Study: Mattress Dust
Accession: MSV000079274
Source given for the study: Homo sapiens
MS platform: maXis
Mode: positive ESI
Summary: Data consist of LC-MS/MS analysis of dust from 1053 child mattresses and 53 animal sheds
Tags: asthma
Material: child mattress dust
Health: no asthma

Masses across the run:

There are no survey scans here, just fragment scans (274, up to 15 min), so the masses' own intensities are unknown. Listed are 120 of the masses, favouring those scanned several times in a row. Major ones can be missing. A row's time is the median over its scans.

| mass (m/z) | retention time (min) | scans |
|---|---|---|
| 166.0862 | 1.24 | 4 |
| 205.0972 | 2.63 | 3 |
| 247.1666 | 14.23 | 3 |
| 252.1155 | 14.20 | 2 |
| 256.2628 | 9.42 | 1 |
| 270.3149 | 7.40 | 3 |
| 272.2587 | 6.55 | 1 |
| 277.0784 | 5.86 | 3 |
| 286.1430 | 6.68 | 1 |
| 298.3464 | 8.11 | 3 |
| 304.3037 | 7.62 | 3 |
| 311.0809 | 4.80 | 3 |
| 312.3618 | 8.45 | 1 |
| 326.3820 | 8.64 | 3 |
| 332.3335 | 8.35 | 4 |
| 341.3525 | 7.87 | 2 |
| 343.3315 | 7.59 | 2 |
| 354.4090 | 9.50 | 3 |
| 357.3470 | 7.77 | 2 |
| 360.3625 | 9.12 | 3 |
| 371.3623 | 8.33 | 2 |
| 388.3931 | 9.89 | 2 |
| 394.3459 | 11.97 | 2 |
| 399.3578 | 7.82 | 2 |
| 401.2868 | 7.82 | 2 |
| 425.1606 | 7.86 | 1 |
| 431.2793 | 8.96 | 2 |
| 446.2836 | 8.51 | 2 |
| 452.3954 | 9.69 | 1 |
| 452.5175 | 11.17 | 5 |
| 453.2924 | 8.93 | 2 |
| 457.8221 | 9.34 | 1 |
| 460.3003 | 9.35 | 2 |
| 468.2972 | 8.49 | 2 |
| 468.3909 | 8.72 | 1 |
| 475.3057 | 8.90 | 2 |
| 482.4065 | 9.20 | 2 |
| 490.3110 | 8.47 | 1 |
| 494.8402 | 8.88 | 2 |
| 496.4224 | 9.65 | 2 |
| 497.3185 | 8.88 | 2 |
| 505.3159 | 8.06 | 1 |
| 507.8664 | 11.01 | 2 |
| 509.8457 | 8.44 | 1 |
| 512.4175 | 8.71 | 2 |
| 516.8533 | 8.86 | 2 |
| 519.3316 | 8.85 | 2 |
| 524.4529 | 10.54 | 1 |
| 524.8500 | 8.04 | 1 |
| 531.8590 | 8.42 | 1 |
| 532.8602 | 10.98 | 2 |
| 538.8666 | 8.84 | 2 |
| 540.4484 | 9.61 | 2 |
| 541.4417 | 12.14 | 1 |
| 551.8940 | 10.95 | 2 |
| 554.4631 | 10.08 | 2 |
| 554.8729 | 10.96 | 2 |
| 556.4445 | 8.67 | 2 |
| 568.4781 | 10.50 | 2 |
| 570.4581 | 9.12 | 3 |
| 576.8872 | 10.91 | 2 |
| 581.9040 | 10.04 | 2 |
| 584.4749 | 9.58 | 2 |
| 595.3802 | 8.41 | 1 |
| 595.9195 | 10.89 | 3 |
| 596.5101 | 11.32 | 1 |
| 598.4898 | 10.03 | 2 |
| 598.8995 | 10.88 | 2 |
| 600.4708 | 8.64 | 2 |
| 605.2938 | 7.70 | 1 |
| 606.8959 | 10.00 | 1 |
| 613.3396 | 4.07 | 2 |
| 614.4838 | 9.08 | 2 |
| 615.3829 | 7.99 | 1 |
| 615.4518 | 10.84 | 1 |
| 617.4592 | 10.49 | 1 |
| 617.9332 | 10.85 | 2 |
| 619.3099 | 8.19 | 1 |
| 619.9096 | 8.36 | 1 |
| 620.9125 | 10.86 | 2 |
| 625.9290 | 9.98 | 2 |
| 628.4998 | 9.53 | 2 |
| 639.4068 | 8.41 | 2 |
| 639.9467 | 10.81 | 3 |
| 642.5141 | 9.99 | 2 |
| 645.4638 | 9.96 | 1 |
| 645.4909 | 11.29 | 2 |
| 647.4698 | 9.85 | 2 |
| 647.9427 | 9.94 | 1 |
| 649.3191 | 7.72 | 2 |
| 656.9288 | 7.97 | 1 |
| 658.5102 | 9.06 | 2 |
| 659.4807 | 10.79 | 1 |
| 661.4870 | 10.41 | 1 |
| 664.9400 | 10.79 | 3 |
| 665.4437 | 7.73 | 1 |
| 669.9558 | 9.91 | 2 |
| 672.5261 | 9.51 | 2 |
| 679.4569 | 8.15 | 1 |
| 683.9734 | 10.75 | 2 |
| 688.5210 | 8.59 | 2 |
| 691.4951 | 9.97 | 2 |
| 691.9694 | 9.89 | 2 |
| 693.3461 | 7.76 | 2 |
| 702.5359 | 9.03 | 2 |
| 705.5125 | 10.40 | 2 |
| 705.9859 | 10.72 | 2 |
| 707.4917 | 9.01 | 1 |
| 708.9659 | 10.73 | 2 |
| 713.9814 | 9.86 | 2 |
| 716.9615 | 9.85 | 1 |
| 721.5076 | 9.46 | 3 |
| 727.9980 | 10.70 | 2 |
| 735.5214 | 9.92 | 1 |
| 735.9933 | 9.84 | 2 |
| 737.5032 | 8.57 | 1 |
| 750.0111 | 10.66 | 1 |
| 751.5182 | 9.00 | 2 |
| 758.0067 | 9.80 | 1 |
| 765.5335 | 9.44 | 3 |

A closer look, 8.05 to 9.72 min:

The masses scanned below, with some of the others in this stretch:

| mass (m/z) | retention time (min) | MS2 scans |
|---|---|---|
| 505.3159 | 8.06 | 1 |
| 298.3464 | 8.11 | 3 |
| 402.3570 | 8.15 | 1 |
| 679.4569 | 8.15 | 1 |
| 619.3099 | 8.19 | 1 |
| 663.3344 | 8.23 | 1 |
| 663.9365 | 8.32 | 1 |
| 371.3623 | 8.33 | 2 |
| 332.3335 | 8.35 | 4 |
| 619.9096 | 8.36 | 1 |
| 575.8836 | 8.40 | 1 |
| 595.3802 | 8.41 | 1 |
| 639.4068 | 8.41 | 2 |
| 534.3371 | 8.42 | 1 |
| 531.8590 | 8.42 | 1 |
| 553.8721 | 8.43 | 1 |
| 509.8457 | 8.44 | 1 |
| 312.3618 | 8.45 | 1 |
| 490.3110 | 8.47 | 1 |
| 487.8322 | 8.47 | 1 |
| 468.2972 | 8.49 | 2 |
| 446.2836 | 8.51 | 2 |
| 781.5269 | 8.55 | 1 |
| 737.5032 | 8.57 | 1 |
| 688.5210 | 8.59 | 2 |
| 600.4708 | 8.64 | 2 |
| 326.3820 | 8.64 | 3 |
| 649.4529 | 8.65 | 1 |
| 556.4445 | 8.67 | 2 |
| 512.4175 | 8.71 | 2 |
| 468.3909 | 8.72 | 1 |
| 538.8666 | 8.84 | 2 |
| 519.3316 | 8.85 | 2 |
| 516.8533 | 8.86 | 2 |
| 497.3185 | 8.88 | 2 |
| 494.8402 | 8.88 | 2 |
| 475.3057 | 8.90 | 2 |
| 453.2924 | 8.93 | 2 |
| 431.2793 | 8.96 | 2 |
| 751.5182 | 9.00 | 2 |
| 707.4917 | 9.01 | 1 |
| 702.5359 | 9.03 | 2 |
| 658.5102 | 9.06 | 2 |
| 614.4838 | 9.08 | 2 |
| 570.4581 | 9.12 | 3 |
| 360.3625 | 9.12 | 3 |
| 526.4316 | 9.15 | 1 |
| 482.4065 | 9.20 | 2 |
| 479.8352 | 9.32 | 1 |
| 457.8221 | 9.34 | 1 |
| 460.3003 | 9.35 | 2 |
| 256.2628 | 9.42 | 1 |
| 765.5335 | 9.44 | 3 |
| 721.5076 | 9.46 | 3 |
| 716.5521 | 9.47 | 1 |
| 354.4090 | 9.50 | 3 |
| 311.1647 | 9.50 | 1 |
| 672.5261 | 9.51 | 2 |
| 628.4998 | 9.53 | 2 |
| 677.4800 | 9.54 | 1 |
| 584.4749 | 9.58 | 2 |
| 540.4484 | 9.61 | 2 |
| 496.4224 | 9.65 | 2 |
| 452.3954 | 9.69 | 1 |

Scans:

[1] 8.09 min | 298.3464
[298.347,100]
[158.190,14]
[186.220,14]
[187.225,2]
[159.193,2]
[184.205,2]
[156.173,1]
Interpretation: The ion is C20H44N+.
Assigned peaks:
- 298.347 precursor
- 186.220 C12H28N+ loss of C8H16
- 184.205 C12H26N+ loss of C8H18
- 158.190 C10H24N+ loss of C10H20
- 156.173 C10H22N+ loss of C10H22

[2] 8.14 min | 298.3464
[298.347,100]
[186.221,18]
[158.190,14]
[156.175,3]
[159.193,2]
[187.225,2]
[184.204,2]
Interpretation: The ion is C20H44N+. Class: Organonitrogen compounds.
Assigned peaks:
- 298.347 precursor
- 186.221 C12H28N+ loss of C8H16
- 184.204 C12H26N+ loss of C8H18
- 158.190 C10H24N+ loss of C10H20
- 156.175 C10H22N+ loss of C10H22

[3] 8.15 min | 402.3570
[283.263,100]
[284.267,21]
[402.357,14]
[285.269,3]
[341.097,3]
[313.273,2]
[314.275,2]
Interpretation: [M]+ of C23H48NO4; probably 2-hexadecanoyloxyethyl-bis(2-hydroxyethyl)-methylazanium, CCCCCCCCCCCCCCCC(=O)OCC[N+](C)(CCO)CCO or a near isomer.
Assigned peaks:
- 402.357 precursor
- 283.263 C18H35O2+ loss of C5H13NO2

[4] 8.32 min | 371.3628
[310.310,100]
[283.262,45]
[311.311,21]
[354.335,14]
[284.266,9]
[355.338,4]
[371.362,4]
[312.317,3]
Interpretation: Likely formula C22H46N2O2 ([M+H]+, ion C22H47N2O2+).
Assigned peaks:
- 371.362 precursor
- 354.335 C22H44NO2+ loss of NH3
- 310.310 C20H40NO+ loss of C2H7NO
- 283.262 C18H35O2+ loss of C4H12N2

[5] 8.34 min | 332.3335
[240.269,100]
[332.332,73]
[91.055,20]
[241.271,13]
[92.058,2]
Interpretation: [M]+ of C23H42N; a weak lead is dodecyl-[(4-ethylphenyl)methyl]-dimethylazanium, CCCCCCCCCCCC[N+](C)(C)Cc1ccc(CC)cc1 or something close to it. A better scan would help confirm this.
Assigned peaks:
- 332.332 precursor
- 240.269 C16H34N+ loss of C7H8
- 91.055 C7H7+

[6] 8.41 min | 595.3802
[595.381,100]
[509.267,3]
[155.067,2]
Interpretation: Ion formula probably C33H55O9+. A better scan would help confirm this.

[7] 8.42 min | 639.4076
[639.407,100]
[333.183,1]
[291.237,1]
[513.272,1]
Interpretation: Ion formula probably C35H59O10+. A better scan would help confirm this.
Assigned peaks:
- 639.407 precursor
- 513.272 C26H41O10+ loss of C9H18
- 333.183 C23H25O2+
Possible structures for C35H58O10 [M+H]+ (probability):
- CCCCCCC1C(=O)OC(C)C(O)C=CC=CC=CC=CC=C(C)C(O)CC(O)CC(O)CC(O)CC(O)CC(O)CC1O: 0.15
- other: 0.85

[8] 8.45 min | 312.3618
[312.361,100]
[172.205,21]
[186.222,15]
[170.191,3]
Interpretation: Likely formula C21H45N ([M+H]+, ion C21H46N+).
Assigned peaks:
- 312.361 precursor
- 186.222 C12H28N+ loss of C9H18
- 172.205 C11H26N+ loss of C10H20
- 170.191 C11H24N+ loss of C10H22
Possible structures for C21H46N [M]+ (probability):
- decyl-dimethyl-(7-methyloctyl)azanium, CCCCCCCCCC[N+](C)(C)CCCCCCC(C)C: 0.16
- dimethyl-(8-methylnonyl)-nonylazanium, CCCCCCCCC[N+](C)(C)CCCCCCCC(C)C: 0.03
- decyl-dimethyl-nonylazanium, CCCCCCCCCC[N+](C)(C)CCCCCCCCC: 0.03
- other: 0.78

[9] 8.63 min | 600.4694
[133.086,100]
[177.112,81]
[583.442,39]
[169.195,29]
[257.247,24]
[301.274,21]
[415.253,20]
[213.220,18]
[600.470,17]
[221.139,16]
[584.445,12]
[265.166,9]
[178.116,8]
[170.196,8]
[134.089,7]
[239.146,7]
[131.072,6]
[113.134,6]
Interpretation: [M+NH4]+ of C30H62O10; a weak lead is Polidocanol, CCCCCCCCCCCCOCCOCCOCCOCCOCCOCCOCCOCCOCCO or something close to it. Class: Organooxygen compounds.
Assigned peaks:
- 600.470 precursor
- 583.442 C30H63O10+ loss of NH3
- 415.253 C18H39O10+ loss of C12H27N
- 301.274 C18H37O3+
- 265.166 C12H25O6+
- 257.247 C16H33O2+
- 239.146 C10H23O6+
- 213.220 C14H29O+
- 169.195 C12H25+
- 113.134 C8H17+

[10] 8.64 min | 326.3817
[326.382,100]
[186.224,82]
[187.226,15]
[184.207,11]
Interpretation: Ion formula probably C22H48N+. A better scan would help confirm this.

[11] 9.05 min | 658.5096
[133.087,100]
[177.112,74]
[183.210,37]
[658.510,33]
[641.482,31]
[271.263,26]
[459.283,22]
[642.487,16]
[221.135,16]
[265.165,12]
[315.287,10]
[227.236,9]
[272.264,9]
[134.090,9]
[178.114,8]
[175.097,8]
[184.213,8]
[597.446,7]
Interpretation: [M+NH4]+ of C33H68O11; a weak lead is C13-Alcohol-10-ethoxylate, CCCCCCCCCCCCCOCCOCCOCCOCCOCCOCCOCCOCCOCCOCCO or something close to it. Class: Organooxygen compounds.
Assigned peaks:
- 658.510 precursor
- 641.482 C33H69O11+ loss of NH3
- 459.283 C20H43O11+ loss of C13H29N
- 315.287 C19H39O3+
- 271.263 C17H35O2+
- 265.165 C12H25O6+
- 227.236 C15H31O+
- 183.210 C13H27+
- 175.097 C8H15O4+
Possible structures for C33H68O11 [M+NH4]+ (probability):
- C13-Alcohol-10-ethoxylate, CCCCCCCCCCCCCOCCOCCOCCOCCOCCOCCOCCOCCOCCOCCO: 0.41
- CC(C)CCCCCCCCCCOCCOCCOCCOCCOCCOCCOCCOCCOCCOCCO: 0.04
- other: 0.55

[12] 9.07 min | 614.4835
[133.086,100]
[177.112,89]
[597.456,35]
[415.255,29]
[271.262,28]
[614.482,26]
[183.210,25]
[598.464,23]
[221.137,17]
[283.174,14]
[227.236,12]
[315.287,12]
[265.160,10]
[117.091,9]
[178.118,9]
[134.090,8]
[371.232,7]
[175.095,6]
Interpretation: [M+NH4]+ of C31H64O10; a weak lead is CCCCCCCCCCCCCOCCOCCOCCOCCOCCOCCOCCOCCOCCO or something close to it. Class: Organooxygen compounds.
Assigned peaks:
- 614.482 precursor
- 597.456 C31H65O10+ loss of NH3
- 415.255 C18H39O10+ loss of C13H29N
- 315.287 C19H39O3+
- 283.174 C12H27O7+
- 271.262 C17H35O2+
- 265.160 C19H21O+
- 227.236 C15H31O+
- 183.210 C13H27+
- 175.095 C8H15O4+
- 117.091 C6H13O2+
Possible structures for C31H64O10 [M+NH4]+ (probability):
- CCCCCCCCCCCCCOCCOCCOCCOCCOCCOCCOCCOCCOCCO: 0.37
- CC(C)CCCCCCCCCCOCCOCCOCCOCCOCCOCCOCCOCCOCCO: 0.06
- CCCCCCCCCCC(C)COCCOCCOCCOCCOCCOCCOCCOCCOCCO: 0.04
- other: 0.53

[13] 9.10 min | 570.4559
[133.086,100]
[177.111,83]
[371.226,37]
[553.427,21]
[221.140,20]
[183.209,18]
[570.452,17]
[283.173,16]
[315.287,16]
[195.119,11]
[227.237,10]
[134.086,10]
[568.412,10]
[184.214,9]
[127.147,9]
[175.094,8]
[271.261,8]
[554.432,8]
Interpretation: Likely formula C29H60O9 ([M+NH4]+, ion C29H64NO9+). Class: Organooxygen compounds.
Assigned peaks:
- 570.452 precursor
- 553.427 C29H61O9+ loss of NH3
- 371.226 C16H35O9+ loss of C13H29N
- 283.173 C12H27O7+
- 271.261 C17H35O2+
- 227.237 C15H31O+
- 195.119 C15H15+
- 183.209 C13H27+
- 175.094 C8H15O4+
- 127.147 C9H19+
Possible structures for C29H60O9 [M+NH4]+ (probability):
- CCCCCCCCCCCCCOCCOCCOCCOCCOCCOCCOCCOCCO: 0.28
- CC(C)CCCCCCCCCCOCCOCCOCCOCCOCCOCCOCCOCCO: 0.10
- other: 0.62

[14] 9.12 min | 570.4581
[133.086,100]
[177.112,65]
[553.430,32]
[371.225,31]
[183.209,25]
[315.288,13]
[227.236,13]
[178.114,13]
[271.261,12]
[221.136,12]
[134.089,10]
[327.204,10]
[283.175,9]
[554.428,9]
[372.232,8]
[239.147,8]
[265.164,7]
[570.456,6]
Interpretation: Likely formula C29H60O9 ([M+NH4]+, ion C29H64NO9+). Class: Organooxygen compounds.
Assigned peaks:
- 570.456 precursor
- 554.428 C28H60NO9+ loss of CH4
- 553.430 C29H61O9+ loss of NH3
- 371.225 C16H35O9+ loss of C13H29N
- 327.204 C14H31O8+
- 283.175 C12H27O7+
- 271.261 C17H35O2+
- 265.164 C12H25O6+
- 239.147 C10H23O6+
- 227.236 C15H31O+
- 183.209 C13H27+
Possible structures for C29H60O9 [M+NH4]+ (probability):
- CCCCCCCCCCCCCOCCOCCOCCOCCOCCOCCOCCOCCO: 0.28
- CC(C)CCCCCCCCCCOCCOCCOCCOCCOCCOCCOCCOCCO: 0.10
- other: 0.62

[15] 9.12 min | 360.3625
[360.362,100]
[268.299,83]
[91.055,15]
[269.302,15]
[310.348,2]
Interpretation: [M]+ of C25H46N; probably Cetalkonium, CCCCCCCCCCCCCCCC[N+](C)(C)Cc1ccccc1 or a near isomer.
Assigned peaks:
- 360.362 precursor
- 268.299 C18H38N+ loss of C7H8
- 91.055 C7H7+

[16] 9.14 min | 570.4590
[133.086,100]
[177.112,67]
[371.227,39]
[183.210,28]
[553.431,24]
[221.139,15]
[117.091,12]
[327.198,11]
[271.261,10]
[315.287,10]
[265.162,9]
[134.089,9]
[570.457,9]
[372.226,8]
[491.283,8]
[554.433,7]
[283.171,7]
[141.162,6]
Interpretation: Likely formula C29H60O9 ([M+NH4]+, ion C29H64NO9+). Class: Organooxygen compounds.
Assigned peaks:
- 570.457 precursor
- 553.431 C29H61O9+ loss of NH3
- 372.226 C15H34NO9+ loss of C14H30
- 371.227 C16H35O9+ loss of C13H29N
- 327.198 C14H31O8+
- 271.261 C17H35O2+
- 265.162 C12H25O6+
- 183.210 C13H27+
- 141.162 C10H21+
- 117.091 C6H13O2+
Possible structures for C29H60O9 [M+NH4]+ (probability):
- CCCCCCCCCCCCCOCCOCCOCCOCCOCCOCCOCCOCCO: 0.28
- CC(C)CCCCCCCCCCOCCOCCOCCOCCOCCOCCOCCOCCO: 0.10
- other: 0.62

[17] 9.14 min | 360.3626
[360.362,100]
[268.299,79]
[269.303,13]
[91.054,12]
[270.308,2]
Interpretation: [M]+ of C25H46N; probably Cetalkonium, CCCCCCCCCCCCCCCC[N+](C)(C)Cc1ccccc1 or a near isomer.
Assigned peaks:
- 360.362 precursor
- 268.299 C18H38N+ loss of C7H8
- 91.054 C7H7+

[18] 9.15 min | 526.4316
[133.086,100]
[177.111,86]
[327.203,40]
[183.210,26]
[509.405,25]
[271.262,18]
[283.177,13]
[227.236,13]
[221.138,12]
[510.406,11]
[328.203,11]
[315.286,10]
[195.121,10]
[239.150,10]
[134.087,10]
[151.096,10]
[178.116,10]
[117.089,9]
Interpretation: Likely formula C27H56O8 ([M+NH4]+, ion C27H60NO8+). Class: Organooxygen compounds.
Assigned peaks:
- 509.405 C27H57O8+ loss of NH3
- 327.203 C14H31O8+ loss of C13H29N
- 283.177 C12H27O7+
- 271.262 C17H35O2+
- 239.150 C10H23O6+
- 227.236 C15H31O+
- 195.121 C8H19O5+
- 183.210 C13H27+
- 151.096 C6H15O4+
- 117.089 C6H13O2+
Possible structures for C27H56O8 [M+NH4]+ (probability):
- CCCCCCCCCCCCCOCCOCCOCCOCCOCCOCCOCCO: 0.23
- CC(C)CCCCCCCCCCOCCOCCOCCOCCOCCOCCOCCO: 0.15
- other: 0.62

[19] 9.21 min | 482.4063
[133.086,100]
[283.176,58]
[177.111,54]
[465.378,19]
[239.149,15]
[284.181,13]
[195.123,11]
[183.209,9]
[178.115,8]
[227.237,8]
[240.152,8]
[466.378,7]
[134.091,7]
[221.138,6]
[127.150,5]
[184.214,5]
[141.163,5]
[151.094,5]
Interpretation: Likely formula C25H52O7 ([M+NH4]+, ion C25H56NO7+).
Assigned peaks:
- 465.378 C25H53O7+ loss of NH3
- 283.176 C12H27O7+ loss of C13H29N
- 239.149 C10H23O6+
- 227.237 C15H31O+
- 195.123 C8H19O5+
- 183.209 C13H27+
- 141.163 C10H21+
Possible structures for C25H52O7 [M+NH4]+ (probability):
- CCCCCCCCCCCCCOCCOCCOCCOCCOCCOCCO: 0.24
- CCCCCCCCCCCC(C)OCCOCCOCCOCCOCCOCCO (in silico): 0.08
- other: 0.68

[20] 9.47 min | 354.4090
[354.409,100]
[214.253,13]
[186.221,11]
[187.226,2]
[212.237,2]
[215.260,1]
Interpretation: The ion is C24H52N+. Class: Organonitrogen compounds.
Assigned peaks:
- 354.409 precursor
- 214.253 C14H32N+ loss of C10H20
- 212.237 C14H30N+ loss of C10H22
- 186.221 C12H28N+ loss of C12H24

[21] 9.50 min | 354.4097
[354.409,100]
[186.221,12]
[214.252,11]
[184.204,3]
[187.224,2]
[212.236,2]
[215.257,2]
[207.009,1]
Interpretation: The ion is C24H52N+. Class: Organonitrogen compounds.
Assigned peaks:
- 354.409 precursor
- 214.252 C14H32N+ loss of C10H20
- 212.236 C14H30N+ loss of C10H22
- 186.221 C12H28N+ loss of C12H24

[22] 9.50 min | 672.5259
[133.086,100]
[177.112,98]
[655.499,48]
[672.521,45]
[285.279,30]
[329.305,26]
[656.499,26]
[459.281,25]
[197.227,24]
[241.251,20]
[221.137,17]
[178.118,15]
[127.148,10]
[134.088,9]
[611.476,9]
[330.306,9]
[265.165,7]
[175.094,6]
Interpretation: The ion is C34H74NO11+.
Assigned peaks:
- 672.521 precursor
- 656.499 C33H70NO11+ loss of CH4
- 655.499 C34H71O11+ loss of NH3
- 611.476 C32H67O10+ loss of C2H7NO
- 459.281 C20H43O11+
- 329.305 C20H41O3+
- 285.279 C18H37O2+
- 265.165 C12H25O6+
- 241.251 C16H33O+
- 197.227 C14H29+
- 175.094 C8H15O4+
- 127.148 C9H19+

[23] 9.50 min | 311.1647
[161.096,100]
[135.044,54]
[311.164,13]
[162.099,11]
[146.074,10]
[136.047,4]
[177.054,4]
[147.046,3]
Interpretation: Putatively Avobenzone (C20H22O3, [M+H]+): c1cc(C(C)(C)C)ccc1C(=O)CC(=O)c1ccc(OC)cc1. Compound class: Linear 1,3-diarylpropanoids.
Assigned peaks:
- 311.164 precursor
- 177.054 C10H9O3+ loss of C10H14
- 161.096 C11H13O+ loss of C9H10O2
- 135.044 C8H7O2+ methylenedioxybenzyl or methoxybenzoyl

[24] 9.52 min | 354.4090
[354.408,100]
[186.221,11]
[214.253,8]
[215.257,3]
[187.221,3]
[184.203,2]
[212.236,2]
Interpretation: The ion is C24H52N+. Class: Organonitrogen compounds.
Assigned peaks:
- 354.408 precursor
- 214.253 C14H32N+ loss of C10H20
- 212.236 C14H30N+ loss of C10H22
- 186.221 C12H28N+ loss of C12H24

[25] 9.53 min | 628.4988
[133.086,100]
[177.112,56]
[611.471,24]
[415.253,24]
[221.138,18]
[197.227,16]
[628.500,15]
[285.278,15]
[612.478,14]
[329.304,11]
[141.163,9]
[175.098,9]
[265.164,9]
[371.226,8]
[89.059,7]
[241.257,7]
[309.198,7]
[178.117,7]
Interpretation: Likely formula C32H66O10 ([M+NH4]+, ion C32H70NO10+).
Assigned peaks:
- 628.500 precursor
- 611.471 C32H67O10+ loss of NH3
- 415.253 C18H39O10+
- 371.226 C16H35O9+
- 329.304 C20H41O3+
- 285.278 C18H37O2+
- 265.164 C12H25O6+
- 197.227 C14H29+
- 141.163 C10H21+
- 89.059 C4H9O2+
Possible structures for C32H66O10 [M+NH4]+ (probability):
- CCCCCCCCCCCCCCOCCOCCOCCOCCOCCOCCOCCOCCOCCO: 0.49
- other: 0.51

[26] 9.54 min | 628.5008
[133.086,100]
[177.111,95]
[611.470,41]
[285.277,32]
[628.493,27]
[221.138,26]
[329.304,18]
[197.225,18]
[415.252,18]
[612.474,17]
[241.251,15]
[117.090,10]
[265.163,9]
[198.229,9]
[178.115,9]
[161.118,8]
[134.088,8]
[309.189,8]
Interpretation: Likely formula C32H66O10 ([M+NH4]+, ion C32H70NO10+). Class: Organooxygen compounds.
Assigned peaks:
- 628.493 precursor
- 611.470 C32H67O10+ loss of NH3
- 415.252 C18H39O10+
- 329.304 C20H41O3+
- 309.189 C14H29O7+
- 285.277 C18H37O2+
- 265.163 C12H25O6+
- 241.251 C16H33O+
- 197.225 C14H29+
- 161.118 C8H17O3+
- 117.090 C6H13O2+
Possible structures for C32H66O10 [M+NH4]+ (probability):
- CCCCCCCCCCCCCCOCCOCCOCCOCCOCCOCCOCCOCCOCCO: 0.49
- other: 0.51

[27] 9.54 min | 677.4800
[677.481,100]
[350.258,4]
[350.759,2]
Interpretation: Likely formula C34H70O11 ([M+Na]+, ion C34H70NaO11+). Class: Organooxygen compounds. Another ion of the same compound would help confirm this.

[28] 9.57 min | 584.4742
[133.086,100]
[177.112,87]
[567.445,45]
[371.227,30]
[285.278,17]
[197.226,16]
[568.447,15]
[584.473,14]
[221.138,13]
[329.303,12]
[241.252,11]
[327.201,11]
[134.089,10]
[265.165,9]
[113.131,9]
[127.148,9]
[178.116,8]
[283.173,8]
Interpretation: [M+NH4]+ of C30H62O9; a weak lead is CCCCCCCCCCCCCCOCCOCCOCCOCCOCCOCCOCCOCCO or something close to it. Class: Organooxygen compounds.
Assigned peaks:
- 584.473 precursor
- 567.445 C30H63O9+ loss of NH3
- 371.227 C16H35O9+
- 327.201 C14H31O8+
- 285.278 C18H37O2+
- 283.173 C12H27O7+
- 265.165 C12H25O6+
- 241.252 C16H33O+
- 197.226 C14H29+
- 127.148 C9H19+
- 113.131 C8H17+

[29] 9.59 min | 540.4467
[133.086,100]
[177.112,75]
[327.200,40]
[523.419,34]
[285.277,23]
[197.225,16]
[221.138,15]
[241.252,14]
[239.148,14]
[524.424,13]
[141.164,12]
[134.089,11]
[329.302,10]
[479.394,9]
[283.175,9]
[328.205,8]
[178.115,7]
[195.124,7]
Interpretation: Likely formula C28H58O8 ([M+NH4]+, ion C28H62NO8+). Class: Organooxygen compounds. A better scan would help confirm this.
Assigned peaks:
- 523.419 C28H59O8+ loss of NH3
- 479.394 C26H55O7+ loss of C2H7NO
- 327.200 C14H31O8+
- 285.277 C18H37O2+
- 283.175 C12H27O7+
- 241.252 C16H33O+
- 239.148 C10H23O6+
- 197.225 C14H29+
- 195.124 C8H19O5+
- 141.164 C10H21+
Possible structures for C28H58O8 [M+NH4]+ (probability):
- CCCCCCCCCCCCCCOCCOCCOCCOCCOCCOCCOCCO: 0.36
- other: 0.64

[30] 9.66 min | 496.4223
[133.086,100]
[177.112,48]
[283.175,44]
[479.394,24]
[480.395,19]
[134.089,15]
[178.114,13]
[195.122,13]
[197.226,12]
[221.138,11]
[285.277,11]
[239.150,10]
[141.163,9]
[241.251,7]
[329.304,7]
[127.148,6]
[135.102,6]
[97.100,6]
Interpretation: Likely formula C26H54O7 ([M+NH4]+, ion C26H58NO7+). Class: Organooxygen compounds. A better scan would help confirm this.
Assigned peaks:
- 479.394 C26H55O7+ loss of NH3
- 283.175 C12H27O7+
- 241.251 C16H33O+
- 239.150 C10H23O6+
- 197.226 C14H29+
- 195.122 C8H19O5+
- 141.163 C10H21+
- 135.102 C6H15O3+
- 127.148 C9H19+
- 97.100 C7H13+
Possible structures for C26H54O7 [M+NH4]+ (probability):
- 3,6,9,12,15,18-Hexaoxadotriacontan-1-ol, CCCCCCCCCCCCCCOCCOCCOCCOCCOCCOCCO: 0.42
- other: 0.58

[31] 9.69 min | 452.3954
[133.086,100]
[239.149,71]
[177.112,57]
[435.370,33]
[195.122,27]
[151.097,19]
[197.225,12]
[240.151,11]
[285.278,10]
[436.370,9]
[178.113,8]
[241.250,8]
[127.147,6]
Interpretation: Likely formula C24H50O6 ([M+NH4]+, ion C24H54NO6+). Class: Organooxygen compounds.
Assigned peaks:
- 435.370 C24H51O6+ loss of NH3
- 241.250 C16H33O+
- 239.149 C10H23O6+
- 197.225 C14H29+
- 195.122 C8H19O5+
- 151.097 C6H15O4+
- 127.147 C9H19+
Possible structures for C24H50O6 [M+NH4]+ (probability):
- CCCCCCCCCCCCCCOCCOCCOCCOCCOCCO: 0.43
- CCCCCCCCCCCCC(C)OCCOCCOCCOCCOCCO (in silico): 0.05
- other: 0.52

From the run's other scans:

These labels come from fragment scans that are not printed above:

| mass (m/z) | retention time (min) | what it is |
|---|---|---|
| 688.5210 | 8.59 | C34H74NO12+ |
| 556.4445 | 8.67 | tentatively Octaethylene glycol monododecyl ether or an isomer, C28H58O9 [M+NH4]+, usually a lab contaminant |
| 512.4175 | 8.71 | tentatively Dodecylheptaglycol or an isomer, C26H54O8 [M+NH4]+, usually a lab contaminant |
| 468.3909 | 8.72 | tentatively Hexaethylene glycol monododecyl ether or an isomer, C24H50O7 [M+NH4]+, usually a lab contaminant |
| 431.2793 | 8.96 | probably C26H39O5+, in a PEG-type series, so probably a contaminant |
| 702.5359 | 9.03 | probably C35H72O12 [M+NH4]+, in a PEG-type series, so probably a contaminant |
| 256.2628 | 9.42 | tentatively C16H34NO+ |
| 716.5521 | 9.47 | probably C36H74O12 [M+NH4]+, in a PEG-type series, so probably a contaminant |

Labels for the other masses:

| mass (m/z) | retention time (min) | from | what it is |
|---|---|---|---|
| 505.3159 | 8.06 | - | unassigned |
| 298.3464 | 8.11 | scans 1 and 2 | C20H44N+ |
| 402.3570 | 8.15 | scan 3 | likely 2-hexadecanoyloxyethyl-bis(2-hydroxyethyl)-methylazanium or an isomer, C23H48NO4 [M]+, usually a lab contaminant |
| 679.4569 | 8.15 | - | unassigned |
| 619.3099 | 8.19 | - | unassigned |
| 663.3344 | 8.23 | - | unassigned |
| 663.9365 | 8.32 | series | likely an ethoxylated polymer, in a series 44.026 Da apart in neutral mass |
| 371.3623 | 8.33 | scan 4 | probably C22H46N2O2 [M+H]+ |
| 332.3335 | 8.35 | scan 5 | tentatively dodecyl-[(4-ethylphenyl)methyl]-dimethylazanium or an isomer, C23H42N [M]+, usually a lab contaminant |
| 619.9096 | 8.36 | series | likely an ethoxylated polymer, in a series 44.026 Da apart in neutral mass |
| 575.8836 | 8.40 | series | likely an ethoxylated polymer, in a series 44.026 Da apart in neutral mass |
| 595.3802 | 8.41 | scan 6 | tentatively C33H55O9+ |
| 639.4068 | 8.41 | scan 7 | tentatively C35H59O10+ |
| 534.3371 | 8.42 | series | likely an ethoxylated polymer, in a series 44.026 Da apart in neutral mass |
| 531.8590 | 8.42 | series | likely an ethoxylated polymer, in a series 44.026 Da apart in neutral mass |
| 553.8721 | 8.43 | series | likely an ethoxylated polymer, in a series 44.026 Da apart in neutral mass |
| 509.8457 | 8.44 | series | likely an ethoxylated polymer, in a series 44.026 Da apart in neutral mass |
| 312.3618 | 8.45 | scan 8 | probably C21H45N [M+H]+ |
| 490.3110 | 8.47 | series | likely an ethoxylated polymer, in a series 44.026 Da apart in neutral mass |
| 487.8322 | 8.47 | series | likely an ethoxylated polymer, in a series 44.026 Da apart in neutral mass |
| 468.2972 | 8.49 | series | likely an ethoxylated polymer, in a series 44.026 Da apart in neutral mass |
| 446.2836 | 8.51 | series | likely an ethoxylated polymer, in a series 44.026 Da apart in neutral mass |
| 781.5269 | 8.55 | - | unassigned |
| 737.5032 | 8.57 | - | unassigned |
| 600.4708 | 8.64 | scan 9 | tentatively Polidocanol or an isomer, C30H62O10 [M+NH4]+, usually a lab contaminant |
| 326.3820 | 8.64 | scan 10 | tentatively C22H48N+ |
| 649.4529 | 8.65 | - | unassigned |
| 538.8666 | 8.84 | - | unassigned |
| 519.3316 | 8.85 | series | likely an ethoxylated polymer, in a series 44.026 Da apart in neutral mass |
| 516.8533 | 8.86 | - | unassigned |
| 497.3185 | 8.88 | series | likely an ethoxylated polymer, in a series 44.026 Da apart in neutral mass |
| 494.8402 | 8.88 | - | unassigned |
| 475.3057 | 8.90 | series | likely an ethoxylated polymer, in a series 44.026 Da apart in neutral mass |
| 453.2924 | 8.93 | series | likely an ethoxylated polymer, in a series 44.026 Da apart in neutral mass |
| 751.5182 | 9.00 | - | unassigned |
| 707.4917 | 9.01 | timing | probably [M+Na]+ of the molecule that gives 702.5359 (C35H72O12), in a PEG-type series, so probably a contaminant |
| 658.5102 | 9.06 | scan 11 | tentatively C13-Alcohol-10-ethoxylate or an isomer, C33H68O11 [M+NH4]+, usually a lab contaminant |
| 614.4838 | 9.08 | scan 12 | tentatively CCCCCCCCCCCCCOCCOCCOCCOCCOCCOCCOCCOCCOCCO or an isomer, C31H64O10 [M+NH4]+, usually a lab contaminant |
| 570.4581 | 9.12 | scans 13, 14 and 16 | probably C29H60O9 [M+NH4]+, in a PEG-type series, so probably a contaminant |
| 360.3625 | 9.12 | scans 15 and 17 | likely Cetalkonium or an isomer, C25H46N [M]+, usually a lab contaminant |
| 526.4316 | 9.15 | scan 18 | probably C27H56O8 [M+NH4]+, in a PEG-type series, so probably a contaminant |
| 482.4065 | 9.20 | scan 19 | probably C25H52O7 [M+NH4]+, in a PEG-type series, so probably a contaminant |
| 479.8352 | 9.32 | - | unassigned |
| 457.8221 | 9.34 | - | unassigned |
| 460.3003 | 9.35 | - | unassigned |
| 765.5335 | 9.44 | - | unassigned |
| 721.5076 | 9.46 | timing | probably [M+Na]+ of the molecule that gives 716.5521 (C36H74O12), in a PEG-type series, so probably a contaminant |
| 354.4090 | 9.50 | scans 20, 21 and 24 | C24H52N+ |
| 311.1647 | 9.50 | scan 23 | putatively Avobenzone, C20H22O3 [M+H]+ |
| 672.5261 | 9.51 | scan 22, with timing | probably [M+NH4]+ of the molecule that gives 677.4800 (C34H70O11) |
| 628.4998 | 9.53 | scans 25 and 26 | probably C32H66O10 [M+NH4]+, in a PEG-type series, so probably a contaminant |
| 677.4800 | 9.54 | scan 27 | probably C34H70O11 [M+Na]+ |
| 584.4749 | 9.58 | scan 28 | tentatively CCCCCCCCCCCCCCOCCOCCOCCOCCOCCOCCOCCOCCO or an isomer, C30H62O9 [M+NH4]+, usually a lab contaminant |
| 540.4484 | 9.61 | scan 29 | probably C28H58O8 [M+NH4]+, in a PEG-type series, so probably a contaminant |
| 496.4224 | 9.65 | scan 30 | probably C26H54O7 [M+NH4]+, in a PEG-type series, so probably a contaminant |
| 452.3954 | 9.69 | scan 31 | probably C24H50O6 [M+NH4]+, in a PEG-type series, so probably a contaminant |

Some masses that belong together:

- At 9.03 min, 2 masses probably come from one molecule, C35H72O12, in a PEG-type series, so probably a contaminant: 702.5359 [M+NH4]+ and 707.4917 [M+Na]+.
- At 9.47 min, 2 masses probably come from one molecule, C36H74O12, in a PEG-type series, so probably a contaminant: 716.5521 [M+NH4]+ and 721.5076 [M+Na]+.
- At 9.54 min, 2 masses probably come from one molecule, C34H70O11: 677.4800 [M+Na]+ and 672.5261 [M+NH4]+.